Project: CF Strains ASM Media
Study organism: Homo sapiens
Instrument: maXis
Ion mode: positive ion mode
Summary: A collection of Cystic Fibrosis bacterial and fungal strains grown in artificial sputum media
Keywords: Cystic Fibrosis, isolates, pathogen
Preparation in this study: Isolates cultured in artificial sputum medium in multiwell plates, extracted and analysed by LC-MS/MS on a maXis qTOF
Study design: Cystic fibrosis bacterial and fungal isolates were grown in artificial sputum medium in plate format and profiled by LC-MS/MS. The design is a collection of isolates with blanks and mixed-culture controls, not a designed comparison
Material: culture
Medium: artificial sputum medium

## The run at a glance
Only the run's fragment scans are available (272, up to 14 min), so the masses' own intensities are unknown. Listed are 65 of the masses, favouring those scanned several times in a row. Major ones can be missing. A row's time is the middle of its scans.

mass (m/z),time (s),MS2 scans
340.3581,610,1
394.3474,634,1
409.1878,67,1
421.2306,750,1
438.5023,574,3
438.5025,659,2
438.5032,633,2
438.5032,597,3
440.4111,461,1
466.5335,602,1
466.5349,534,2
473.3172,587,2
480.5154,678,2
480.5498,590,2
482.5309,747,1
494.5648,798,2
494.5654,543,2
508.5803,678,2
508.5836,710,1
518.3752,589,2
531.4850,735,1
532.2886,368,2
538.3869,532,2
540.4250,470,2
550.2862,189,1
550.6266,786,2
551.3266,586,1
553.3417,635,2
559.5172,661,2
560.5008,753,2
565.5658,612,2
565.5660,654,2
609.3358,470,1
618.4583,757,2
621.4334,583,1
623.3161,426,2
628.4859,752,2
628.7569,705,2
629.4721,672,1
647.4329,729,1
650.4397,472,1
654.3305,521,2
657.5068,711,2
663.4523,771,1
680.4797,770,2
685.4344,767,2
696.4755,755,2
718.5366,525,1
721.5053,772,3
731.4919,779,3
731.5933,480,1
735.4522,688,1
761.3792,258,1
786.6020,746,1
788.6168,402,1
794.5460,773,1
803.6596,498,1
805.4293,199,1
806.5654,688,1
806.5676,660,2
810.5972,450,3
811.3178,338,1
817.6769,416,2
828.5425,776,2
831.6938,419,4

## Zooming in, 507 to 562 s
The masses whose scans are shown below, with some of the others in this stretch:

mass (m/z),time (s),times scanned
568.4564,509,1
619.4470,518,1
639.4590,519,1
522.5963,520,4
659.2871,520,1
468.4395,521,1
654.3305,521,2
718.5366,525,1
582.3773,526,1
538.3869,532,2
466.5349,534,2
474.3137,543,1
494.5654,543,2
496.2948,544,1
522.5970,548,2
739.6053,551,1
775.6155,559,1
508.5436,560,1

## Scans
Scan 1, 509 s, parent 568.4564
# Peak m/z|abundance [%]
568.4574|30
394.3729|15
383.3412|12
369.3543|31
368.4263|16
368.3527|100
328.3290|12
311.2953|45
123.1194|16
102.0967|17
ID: Ion C33H62NO6+, likely [M+H]+ of C33H61NO6; structure open. This scan alone may not settle the call. Confidence 0.79.
Ranked candidates for C33H61NO6 [M+H]+:
- CCCCCCCCCCCCCCCCCC(=O)OCCN1C(C)(C)CC(OC(=O)CCC(=O)O)CC1(C)C (in silico): 15%
- not listed: 85%
Peak assignments:
- 568.4574 = precursor
- 368.4263 = C25H54N+
- 368.3527 = C23H46NO2+
- 311.2953 = C20H39O2+

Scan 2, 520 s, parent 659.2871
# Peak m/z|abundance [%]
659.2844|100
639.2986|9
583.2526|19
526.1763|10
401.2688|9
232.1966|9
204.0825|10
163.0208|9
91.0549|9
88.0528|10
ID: By mass alone: 91.0549 C7H7+. Often a marker: 91.0549 (benzyl or tropylium); isomers are possible. No formula scored well. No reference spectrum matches.

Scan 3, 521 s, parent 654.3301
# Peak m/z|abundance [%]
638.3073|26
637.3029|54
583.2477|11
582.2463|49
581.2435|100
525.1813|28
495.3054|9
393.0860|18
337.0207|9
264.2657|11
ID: Ion formula probably C33H54NO8P2+. This spectrum alone may not be enough to confirm it. Confidence 0.60.
Ranked candidates for C33H50O8P2 [M+NH4]+:
- CC(C)(C)c1ccc(OP2(=O)OCC3(CO2)COP(=O)(Oc2ccc(C(C)(C)C)cc2C(C)(C)C)OC3)c(C(C)(C)C)c1: 30%
- not listed: 70%
Peak assignments:
- 637.3029 = C33H51O8P2+ (NH3 lost)
- 581.2435 = C29H43O8P2+ (C4H11N lost)
- 525.1813 = C25H35O8P2+ (C8H19N lost)
- 393.0860 = C15H23O8P2+

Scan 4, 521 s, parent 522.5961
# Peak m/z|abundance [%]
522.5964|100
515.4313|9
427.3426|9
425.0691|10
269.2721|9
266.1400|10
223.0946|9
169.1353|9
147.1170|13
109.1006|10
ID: Ion formula probably C36H76N+.

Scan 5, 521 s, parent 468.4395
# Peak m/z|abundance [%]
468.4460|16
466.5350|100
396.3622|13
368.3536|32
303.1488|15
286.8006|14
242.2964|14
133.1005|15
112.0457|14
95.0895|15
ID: Ion formula probably C29H58NO3+. This scan alone may not settle the call. Some main peaks are unassigned, so the spectrum may be mixed.

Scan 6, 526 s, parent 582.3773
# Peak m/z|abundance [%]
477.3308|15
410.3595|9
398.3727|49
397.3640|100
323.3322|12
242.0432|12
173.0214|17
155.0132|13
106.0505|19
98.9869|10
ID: Ion formula probably C28H57NO9P+. Confidence 0.84. Likely class: Glycerophospholipids.
Peak assignments:
- 410.3595 = C25H48NO3+ (C3H9O6P lost)
- 323.3322 = C22H43O+
- 173.0214 = C3H10O6P+
- 106.0505 = C3H8NO3+

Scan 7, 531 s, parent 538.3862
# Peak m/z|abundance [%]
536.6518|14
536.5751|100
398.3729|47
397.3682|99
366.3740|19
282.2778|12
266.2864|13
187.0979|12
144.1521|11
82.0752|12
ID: Ion formula probably C27H57NO7P+. Confidence 0.83. Likely class: Glycerophospholipids.
Peak assignments:
- 397.3682 = C25H49O3+ (C2H8NO4P lost)
- 366.3740 = C24H48NO+ (C3H9O6P lost)
- 282.2778 = C18H36NO+
- 266.2864 = C18H36N+
- 187.0979 = C9H15O4+

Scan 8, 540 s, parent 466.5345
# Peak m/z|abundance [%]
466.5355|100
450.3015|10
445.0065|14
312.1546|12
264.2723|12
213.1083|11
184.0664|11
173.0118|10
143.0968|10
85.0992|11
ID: Ion formula probably C32H68N+.

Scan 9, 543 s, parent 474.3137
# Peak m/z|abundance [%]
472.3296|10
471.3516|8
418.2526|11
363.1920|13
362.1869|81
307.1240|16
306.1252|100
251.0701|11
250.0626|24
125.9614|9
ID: Ion C28H45NO3P+, likely [M+H]+ of C28H44NO3P; structure open. This scan alone may not settle the call. Confidence 0.72.
Ranked candidates for C28H44NO3P [M+H]+:
- CC(C)(C)c1ccc(OP(N)(=O)Oc2ccc(C(C)(C)C)cc2C(C)(C)C)c(C(C)(C)C)c1 (in silico): 11%
- not listed: 89%
Peak assignments:
- 418.2526 = C24H37NO3P+ (C4H8 lost)
- 362.1869 = C20H29NO3P+ (C8H16 lost)
- 306.1252 = C16H21NO3P+ (C12H24 lost)
- 250.0626 = C12H13NO3P+

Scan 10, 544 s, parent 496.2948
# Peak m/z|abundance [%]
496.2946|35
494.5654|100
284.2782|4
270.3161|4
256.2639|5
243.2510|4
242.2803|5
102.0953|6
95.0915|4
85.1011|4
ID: Elutes with scan 9, and the two masses fit one molecule, C28H44NO3P, as [M+H]+ there and [M+Na]+ here. That would make the ion C28H44NNaO3P+.

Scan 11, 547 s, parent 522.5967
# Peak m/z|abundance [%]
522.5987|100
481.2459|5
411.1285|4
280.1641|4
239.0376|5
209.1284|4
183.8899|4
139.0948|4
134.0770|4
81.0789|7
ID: Ion formula probably C36H76N+.

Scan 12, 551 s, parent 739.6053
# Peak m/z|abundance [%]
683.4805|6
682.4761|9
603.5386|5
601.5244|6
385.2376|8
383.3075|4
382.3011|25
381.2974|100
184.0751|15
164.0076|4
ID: Ion formula C42H84NaO8+; adduct and structure open. This scan alone may not settle the call. Confidence 0.94.
Peak assignments:
- 603.5386 = C39H71O4+
- 601.5244 = C39H69O4+

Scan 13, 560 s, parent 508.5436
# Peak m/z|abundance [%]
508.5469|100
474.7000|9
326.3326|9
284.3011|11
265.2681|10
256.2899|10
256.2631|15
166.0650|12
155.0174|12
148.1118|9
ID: Ion formula probably C34H70NO+. This scan alone may not settle the call.

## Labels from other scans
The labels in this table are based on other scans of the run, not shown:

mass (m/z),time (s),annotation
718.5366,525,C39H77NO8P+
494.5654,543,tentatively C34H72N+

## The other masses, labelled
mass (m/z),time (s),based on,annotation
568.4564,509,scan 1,probably C33H61NO6 [M+H]+
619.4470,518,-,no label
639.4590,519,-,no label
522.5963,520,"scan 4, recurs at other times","tentatively C36H76N+ (perhaps background, or a peak's tail)"
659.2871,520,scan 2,no label
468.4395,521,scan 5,tentatively C29H58NO3+ (the spectrum may be mixed)
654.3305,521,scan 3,tentatively C33H54NO8P2+
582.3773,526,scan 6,tentatively C28H57NO9P+
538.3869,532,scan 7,tentatively C27H57NO7P+
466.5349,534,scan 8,tentatively C32H68N+
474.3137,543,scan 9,probably C28H44NO3P [M+H]+
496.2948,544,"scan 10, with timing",probably [M+Na]+ of the molecule that gives 474.3137 (C28H44NO3P)
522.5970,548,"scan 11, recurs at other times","tentatively C36H76N+ (perhaps background, or a peak's tail)"
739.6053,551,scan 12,probably C42H84NaO8+
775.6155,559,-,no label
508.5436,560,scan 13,tentatively C34H70NO+

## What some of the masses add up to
- At 543 s, 2 masses probably come from one molecule, C28H44NO3P: 474.3137 [M+H]+ and 496.2948 [M+Na]+.